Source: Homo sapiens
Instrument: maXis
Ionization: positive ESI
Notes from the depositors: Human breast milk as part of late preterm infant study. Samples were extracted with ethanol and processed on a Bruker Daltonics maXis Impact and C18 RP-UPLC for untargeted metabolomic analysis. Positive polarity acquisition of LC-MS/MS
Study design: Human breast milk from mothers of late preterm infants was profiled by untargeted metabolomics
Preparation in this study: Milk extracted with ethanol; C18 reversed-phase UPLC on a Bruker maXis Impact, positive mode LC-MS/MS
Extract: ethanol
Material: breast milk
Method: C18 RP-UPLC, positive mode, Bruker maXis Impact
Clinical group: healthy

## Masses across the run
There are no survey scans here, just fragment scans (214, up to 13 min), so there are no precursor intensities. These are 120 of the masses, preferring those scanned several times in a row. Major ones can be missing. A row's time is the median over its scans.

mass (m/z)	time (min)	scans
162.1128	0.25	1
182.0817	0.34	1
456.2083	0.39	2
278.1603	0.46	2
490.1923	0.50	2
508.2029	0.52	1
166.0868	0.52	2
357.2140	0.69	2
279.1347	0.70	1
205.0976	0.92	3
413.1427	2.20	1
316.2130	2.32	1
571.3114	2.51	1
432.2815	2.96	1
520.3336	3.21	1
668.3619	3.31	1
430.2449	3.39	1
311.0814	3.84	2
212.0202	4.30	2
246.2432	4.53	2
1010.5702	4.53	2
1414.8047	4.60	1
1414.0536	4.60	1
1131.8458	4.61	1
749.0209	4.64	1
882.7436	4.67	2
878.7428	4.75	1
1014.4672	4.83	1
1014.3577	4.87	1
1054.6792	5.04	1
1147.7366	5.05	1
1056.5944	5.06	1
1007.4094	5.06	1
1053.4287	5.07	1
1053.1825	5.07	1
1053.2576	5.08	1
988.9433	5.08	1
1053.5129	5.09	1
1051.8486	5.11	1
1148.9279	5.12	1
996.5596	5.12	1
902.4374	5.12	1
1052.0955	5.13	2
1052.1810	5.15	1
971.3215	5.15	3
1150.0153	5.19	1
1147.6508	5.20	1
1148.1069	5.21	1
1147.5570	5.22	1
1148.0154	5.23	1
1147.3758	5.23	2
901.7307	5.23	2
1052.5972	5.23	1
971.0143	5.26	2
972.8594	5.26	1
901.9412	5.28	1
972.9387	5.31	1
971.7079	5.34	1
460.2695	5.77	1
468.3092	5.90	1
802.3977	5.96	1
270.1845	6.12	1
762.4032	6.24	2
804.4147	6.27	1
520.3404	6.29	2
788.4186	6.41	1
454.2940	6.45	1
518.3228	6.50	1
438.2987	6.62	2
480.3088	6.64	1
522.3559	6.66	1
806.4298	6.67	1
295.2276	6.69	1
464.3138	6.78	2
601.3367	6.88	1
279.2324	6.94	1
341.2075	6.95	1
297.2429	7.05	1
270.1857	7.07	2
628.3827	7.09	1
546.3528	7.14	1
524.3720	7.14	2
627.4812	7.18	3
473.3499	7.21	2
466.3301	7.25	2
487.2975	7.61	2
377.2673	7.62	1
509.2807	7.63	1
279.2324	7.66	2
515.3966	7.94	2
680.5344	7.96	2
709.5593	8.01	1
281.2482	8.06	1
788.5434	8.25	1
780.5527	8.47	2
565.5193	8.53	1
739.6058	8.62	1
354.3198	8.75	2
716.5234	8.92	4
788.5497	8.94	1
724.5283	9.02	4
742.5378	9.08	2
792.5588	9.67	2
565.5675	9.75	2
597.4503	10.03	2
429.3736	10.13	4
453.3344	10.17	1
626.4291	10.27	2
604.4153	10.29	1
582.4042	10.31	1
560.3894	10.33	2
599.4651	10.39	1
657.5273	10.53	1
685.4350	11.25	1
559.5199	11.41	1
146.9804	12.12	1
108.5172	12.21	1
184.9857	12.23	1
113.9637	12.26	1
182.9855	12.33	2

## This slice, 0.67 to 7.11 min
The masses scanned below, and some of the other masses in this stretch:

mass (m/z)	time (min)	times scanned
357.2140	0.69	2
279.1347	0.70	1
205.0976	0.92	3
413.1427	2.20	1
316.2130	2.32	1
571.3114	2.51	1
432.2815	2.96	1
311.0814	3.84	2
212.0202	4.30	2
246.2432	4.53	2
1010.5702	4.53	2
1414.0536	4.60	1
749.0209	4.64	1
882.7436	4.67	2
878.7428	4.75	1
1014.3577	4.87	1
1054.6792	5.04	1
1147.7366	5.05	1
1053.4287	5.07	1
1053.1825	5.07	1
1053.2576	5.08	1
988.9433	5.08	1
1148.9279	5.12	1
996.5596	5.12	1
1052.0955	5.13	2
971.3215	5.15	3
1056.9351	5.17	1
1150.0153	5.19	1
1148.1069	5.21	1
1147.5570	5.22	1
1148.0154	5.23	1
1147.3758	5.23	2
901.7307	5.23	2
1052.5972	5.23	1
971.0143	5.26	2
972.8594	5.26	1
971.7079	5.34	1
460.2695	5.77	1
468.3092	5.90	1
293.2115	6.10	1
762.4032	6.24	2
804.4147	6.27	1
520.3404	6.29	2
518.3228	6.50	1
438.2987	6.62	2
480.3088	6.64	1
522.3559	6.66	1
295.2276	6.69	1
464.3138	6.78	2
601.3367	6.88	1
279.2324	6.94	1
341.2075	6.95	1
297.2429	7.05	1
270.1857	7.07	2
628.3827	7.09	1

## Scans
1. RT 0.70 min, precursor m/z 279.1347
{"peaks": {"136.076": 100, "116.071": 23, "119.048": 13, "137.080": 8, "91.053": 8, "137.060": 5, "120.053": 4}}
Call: Likely tyrosyl-proline, NC(Cc1ccc(O)cc1)C(=O)N1CCCC1C(=O)O or a close isomer (C14H18N2O4, [M+H]+). (p = 0.77). Likely class: Carboxylic acids and derivatives.
Assigned peaks:
  137.060 = C8H9O2+
  136.076 = C8H10NO+
  116.071 = C5H10NO2+

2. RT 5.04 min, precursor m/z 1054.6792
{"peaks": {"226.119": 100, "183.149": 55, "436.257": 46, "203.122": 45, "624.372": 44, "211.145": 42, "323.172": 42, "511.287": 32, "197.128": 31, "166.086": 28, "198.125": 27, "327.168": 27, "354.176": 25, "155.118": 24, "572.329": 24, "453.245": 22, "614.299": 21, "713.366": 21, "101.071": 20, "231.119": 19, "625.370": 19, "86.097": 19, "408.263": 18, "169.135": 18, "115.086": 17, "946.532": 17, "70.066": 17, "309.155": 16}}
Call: Fragments with one fitting formula: 169.135 C9H17N2O+, 155.118 C8H15N2O+, 115.086 C5H11N2O+, 101.071 C4H9N2O+, 86.097 C5H12N+, 70.066 C4H8N+. No confident formula. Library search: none.

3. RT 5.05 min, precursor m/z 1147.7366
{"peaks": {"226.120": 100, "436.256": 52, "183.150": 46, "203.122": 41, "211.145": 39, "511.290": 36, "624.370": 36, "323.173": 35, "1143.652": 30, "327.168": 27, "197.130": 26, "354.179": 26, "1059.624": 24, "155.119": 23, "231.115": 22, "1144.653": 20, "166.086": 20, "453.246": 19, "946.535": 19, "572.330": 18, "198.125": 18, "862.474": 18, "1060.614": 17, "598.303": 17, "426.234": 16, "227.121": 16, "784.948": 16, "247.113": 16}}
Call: Fragments with one fitting formula: 155.119 C8H15N2O+. No confident formula. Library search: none.

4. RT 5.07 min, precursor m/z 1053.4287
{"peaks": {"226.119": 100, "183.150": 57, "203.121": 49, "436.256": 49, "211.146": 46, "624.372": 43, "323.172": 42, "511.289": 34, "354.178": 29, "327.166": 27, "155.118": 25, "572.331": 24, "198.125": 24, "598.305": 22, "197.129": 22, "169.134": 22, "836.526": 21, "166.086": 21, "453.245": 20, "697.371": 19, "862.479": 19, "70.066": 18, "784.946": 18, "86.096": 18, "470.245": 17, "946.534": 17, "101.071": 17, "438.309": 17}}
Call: Fragments with one fitting formula: 169.134 C9H17N2O+, 155.118 C8H15N2O+, 101.071 C4H9N2O+, 86.096 C5H12N+, 70.066 C4H8N+. No confident formula. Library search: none.

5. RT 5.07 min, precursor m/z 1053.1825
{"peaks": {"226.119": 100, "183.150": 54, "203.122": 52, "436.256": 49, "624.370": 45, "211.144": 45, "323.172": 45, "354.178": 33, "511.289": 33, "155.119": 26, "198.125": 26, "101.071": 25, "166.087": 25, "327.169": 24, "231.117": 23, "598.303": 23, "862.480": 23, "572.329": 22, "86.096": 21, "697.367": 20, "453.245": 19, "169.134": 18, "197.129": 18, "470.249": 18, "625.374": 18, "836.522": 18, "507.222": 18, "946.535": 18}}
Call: Fragments with one fitting formula: 169.134 C9H17N2O+, 155.119 C8H15N2O+, 101.071 C4H9N2O+, 86.096 C5H12N+. No confident formula. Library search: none.

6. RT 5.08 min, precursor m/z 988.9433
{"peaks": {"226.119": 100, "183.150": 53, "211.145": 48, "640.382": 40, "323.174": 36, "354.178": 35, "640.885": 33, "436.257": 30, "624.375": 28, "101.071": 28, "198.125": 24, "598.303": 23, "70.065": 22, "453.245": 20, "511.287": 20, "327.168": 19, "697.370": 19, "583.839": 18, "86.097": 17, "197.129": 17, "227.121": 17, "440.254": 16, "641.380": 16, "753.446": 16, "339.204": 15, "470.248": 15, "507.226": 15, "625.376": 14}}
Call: Fragments with one fitting formula: 101.071 C4H9N2O+, 86.097 C5H12N+, 70.065 C4H8N+. No confident formula. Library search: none.

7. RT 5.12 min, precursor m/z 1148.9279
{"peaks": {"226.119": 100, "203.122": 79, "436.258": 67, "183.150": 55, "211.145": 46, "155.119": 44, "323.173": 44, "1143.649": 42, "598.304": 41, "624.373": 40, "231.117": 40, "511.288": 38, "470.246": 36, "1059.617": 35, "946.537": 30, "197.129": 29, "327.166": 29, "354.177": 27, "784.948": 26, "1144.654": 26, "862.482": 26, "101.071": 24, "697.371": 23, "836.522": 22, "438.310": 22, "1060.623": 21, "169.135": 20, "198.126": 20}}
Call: Fragments with one fitting formula: 169.135 C9H17N2O+, 155.119 C8H15N2O+, 101.071 C4H9N2O+. No confident formula. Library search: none.

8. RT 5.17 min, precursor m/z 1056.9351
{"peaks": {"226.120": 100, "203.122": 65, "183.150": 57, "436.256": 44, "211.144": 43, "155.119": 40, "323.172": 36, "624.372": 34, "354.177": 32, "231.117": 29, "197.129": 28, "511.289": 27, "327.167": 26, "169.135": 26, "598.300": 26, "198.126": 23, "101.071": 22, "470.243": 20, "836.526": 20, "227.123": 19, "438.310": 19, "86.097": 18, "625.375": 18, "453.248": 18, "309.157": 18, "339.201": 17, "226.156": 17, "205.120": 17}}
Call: Fragments with one fitting formula: 169.135 C9H17N2O+, 155.119 C8H15N2O+, 101.071 C4H9N2O+, 86.097 C5H12N+. No confident formula. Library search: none.

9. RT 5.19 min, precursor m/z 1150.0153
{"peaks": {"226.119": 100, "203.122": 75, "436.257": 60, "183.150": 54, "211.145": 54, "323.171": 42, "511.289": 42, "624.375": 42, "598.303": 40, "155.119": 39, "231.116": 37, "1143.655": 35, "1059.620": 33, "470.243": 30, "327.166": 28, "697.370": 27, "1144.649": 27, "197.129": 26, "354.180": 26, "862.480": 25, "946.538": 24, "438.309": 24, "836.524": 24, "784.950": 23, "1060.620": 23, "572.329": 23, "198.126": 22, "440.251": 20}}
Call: Fragments with one fitting formula: 155.119 C8H15N2O+. No confident formula. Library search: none.

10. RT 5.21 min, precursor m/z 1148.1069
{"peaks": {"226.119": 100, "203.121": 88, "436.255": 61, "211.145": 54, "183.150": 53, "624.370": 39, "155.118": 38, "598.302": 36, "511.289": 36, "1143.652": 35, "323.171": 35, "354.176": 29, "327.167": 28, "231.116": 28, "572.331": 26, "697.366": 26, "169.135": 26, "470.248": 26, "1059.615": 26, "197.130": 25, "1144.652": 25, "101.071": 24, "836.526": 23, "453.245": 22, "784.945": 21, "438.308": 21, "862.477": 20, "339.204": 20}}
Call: Fragments with one fitting formula: 169.135 C9H17N2O+, 155.118 C8H15N2O+, 101.071 C4H9N2O+. No confident formula. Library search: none.

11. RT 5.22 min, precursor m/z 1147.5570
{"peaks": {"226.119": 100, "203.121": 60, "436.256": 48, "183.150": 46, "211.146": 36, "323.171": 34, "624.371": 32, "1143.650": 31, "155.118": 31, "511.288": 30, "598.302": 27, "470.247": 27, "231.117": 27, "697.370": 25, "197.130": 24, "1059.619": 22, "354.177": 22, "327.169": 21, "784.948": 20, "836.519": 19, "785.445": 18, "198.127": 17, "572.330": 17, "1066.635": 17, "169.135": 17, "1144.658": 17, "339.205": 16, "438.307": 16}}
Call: Fragments with one fitting formula: 169.135 C9H17N2O+. No confident formula. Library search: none.

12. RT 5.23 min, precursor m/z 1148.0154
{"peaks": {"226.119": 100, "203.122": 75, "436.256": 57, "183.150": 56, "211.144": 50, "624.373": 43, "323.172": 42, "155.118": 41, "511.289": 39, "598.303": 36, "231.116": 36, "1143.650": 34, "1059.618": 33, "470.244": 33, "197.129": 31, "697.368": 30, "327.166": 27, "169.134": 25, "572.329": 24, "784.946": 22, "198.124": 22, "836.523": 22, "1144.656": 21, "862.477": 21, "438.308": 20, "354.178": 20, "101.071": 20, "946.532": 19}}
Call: Fragments with one fitting formula: 169.134 C9H17N2O+, 101.071 C4H9N2O+. No confident formula. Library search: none.

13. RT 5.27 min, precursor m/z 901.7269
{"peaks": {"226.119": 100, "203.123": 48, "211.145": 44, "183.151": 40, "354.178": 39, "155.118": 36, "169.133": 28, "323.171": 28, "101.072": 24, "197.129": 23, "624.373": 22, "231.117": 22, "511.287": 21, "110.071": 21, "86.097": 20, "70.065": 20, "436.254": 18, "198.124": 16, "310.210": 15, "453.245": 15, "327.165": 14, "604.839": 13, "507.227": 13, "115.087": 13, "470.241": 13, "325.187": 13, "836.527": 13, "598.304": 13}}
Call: Fragments with one fitting formula: 155.118 C8H15N2O+, 115.087 C5H11N2O+, 110.071 C5H8N3+, 101.072 C4H9N2O+, 86.097 C5H12N+, 70.065 C4H8N+. No confident formula. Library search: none.

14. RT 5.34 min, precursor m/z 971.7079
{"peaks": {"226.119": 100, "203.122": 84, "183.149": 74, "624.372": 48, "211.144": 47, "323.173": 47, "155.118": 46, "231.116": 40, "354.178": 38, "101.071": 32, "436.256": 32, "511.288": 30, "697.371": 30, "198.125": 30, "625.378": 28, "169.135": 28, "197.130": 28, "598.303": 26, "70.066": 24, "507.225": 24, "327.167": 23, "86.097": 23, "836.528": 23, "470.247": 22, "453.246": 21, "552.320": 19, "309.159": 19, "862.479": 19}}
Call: Fragments with one fitting formula: 155.118 C8H15N2O+, 101.071 C4H9N2O+, 86.097 C5H12N+, 70.066 C4H8N+. No confident formula. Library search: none.

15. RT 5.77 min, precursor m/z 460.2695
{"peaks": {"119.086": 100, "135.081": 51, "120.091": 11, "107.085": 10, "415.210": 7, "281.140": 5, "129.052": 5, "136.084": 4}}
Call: Fragments with one fitting formula: 135.081 C9H11O+, 119.086 C9H11+, 107.085 C8H11+. No confident formula. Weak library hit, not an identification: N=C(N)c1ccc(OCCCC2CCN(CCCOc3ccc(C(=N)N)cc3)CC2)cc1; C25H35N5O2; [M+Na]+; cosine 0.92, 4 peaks.

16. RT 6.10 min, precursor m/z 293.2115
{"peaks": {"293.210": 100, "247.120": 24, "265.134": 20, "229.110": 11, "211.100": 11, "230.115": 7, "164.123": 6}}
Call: Ion formula probably C18H29O3+. This ion alone may not settle the call.

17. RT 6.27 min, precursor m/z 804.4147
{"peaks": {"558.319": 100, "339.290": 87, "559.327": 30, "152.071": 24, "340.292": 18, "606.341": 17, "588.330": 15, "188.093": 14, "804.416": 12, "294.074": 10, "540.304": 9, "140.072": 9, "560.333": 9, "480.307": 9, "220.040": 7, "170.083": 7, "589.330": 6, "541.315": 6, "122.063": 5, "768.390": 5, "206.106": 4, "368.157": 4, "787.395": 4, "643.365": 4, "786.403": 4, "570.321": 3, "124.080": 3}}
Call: Fragments with one fitting formula: 152.071 C8H10NO2+, 140.072 C7H10NO2+. No confident formula. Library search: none.

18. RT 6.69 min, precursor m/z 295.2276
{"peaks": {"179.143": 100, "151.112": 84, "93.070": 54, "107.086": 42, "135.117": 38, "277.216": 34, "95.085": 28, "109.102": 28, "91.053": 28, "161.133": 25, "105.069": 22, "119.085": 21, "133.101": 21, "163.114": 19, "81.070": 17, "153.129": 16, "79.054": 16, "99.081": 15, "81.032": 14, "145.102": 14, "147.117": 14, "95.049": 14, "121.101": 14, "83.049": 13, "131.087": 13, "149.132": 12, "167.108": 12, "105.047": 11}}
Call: C18H31O3+; most likely C18H30O3 as [M+H]+. No structure assigned. (p = 0.82).
Assigned peaks:
  277.216 = C18H29O2+ (H2O lost)
  179.143 = C12H19O+
  167.108 = C10H15O2+
  161.133 = C12H17+
  151.112 = C10H15O+
  149.132 = C11H17+
  147.117 = C11H15+
  145.102 = C11H13+
  135.117 = C10H15+
  133.101 = C10H13+
  131.087 = C10H11+
  121.101 = C9H13+
  119.085 = C9H11+
  109.102 = C8H13+
  107.086 = C8H11+
  105.069 = C8H9+
  99.081 = C6H11O+
  95.085 = C7H11+
  95.049 = C6H7O+
  93.070 = C7H9+
  83.049 = C5H7O+
  81.070 = C6H9+
  79.054 = C6H7+

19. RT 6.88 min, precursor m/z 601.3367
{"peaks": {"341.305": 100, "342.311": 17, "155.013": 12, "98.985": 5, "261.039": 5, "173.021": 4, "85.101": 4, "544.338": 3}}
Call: Likely the lipid LPI 18:0 (C27H53O12P, [M+H]+). (p = 0.77).
Assigned peaks:
  341.305 = C21H41O3+
  261.039 = C13H9O6+
  98.985 = H4O4P+

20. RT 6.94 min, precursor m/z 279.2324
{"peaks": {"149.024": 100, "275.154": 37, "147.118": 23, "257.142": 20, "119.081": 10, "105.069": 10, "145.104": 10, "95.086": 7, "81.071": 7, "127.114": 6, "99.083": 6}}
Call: Ion formula probably C18H31O2+. This ion alone may not settle the call. Much of the strong signal is not assigned to this ion.

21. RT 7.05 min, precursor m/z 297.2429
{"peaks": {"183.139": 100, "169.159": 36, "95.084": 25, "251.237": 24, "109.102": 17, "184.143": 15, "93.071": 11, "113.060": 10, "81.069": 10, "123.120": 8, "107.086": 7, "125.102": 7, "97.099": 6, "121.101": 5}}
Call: C18H33O3+; most likely C18H32O3 as [M+H]+. No structure assigned. (p = 0.85).
Assigned peaks:
  251.237 = C17H31O+ (CH2O2 lost)
  183.139 = C11H19O2+
  169.159 = C11H21O+
  121.101 = C9H13+
  113.060 = C6H9O2+
  109.102 = C8H13+
  107.086 = C8H11+

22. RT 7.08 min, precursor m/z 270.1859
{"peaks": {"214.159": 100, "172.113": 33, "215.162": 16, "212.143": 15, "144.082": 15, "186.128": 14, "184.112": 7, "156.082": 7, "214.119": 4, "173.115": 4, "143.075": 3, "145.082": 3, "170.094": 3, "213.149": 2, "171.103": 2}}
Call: C18H24NO+; most likely C18H23NO as [M+H]+. No structure assigned. (p = 0.90).
Assigned peaks:
  214.159 = C15H20N+ (C3H4O lost)
  212.143 = C15H18N+ (C3H6O lost)
  186.128 = C13H16N+ (C5H8O lost)
  184.112 = C13H14N+ (C5H10O lost)
  172.113 = C12H14N+ (C6H10O lost)

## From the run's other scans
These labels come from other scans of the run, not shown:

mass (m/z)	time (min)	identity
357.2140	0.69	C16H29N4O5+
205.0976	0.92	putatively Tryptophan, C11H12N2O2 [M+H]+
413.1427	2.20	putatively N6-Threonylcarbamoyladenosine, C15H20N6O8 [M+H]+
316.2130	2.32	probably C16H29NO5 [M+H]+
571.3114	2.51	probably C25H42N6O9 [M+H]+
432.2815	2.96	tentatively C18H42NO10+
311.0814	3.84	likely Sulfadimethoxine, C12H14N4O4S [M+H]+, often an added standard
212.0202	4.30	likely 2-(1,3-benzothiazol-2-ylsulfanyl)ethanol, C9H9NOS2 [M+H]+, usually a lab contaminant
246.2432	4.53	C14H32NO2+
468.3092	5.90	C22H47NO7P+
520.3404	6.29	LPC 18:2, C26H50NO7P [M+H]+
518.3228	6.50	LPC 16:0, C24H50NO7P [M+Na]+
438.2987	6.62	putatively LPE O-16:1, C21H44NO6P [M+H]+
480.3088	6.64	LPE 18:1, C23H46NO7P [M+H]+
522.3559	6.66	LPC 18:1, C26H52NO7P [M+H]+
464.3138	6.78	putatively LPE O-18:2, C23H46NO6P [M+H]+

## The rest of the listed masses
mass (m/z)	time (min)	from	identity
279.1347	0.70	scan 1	likely tyrosyl-proline or an isomer, C14H18N2O4 [M+H]+
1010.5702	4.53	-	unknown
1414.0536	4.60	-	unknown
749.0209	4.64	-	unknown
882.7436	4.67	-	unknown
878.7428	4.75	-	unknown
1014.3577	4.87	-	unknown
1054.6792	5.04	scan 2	unknown
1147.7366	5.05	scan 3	unknown
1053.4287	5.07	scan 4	unknown
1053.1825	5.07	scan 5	unknown
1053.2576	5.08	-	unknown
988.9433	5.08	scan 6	unknown
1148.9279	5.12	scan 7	unknown
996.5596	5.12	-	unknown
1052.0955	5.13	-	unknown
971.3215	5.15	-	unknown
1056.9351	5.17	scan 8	unknown
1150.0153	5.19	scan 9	unknown
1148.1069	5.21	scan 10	unknown
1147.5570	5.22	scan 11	unknown
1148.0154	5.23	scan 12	unknown
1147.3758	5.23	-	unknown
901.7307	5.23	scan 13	unknown
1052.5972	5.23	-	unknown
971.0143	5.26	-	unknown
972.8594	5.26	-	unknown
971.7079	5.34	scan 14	unknown
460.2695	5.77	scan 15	unknown
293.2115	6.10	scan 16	tentatively C18H29O3+
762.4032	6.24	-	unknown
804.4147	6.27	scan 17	unknown
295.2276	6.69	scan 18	probably C18H30O3 [M+H]+
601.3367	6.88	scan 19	likely LPI 18:0, C27H53O12P [M+H]+
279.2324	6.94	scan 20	tentatively C18H31O2+ (the spectrum may be mixed)
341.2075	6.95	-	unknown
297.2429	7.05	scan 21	probably C18H32O3 [M+H]+
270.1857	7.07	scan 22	probably C18H23NO [M+H]+
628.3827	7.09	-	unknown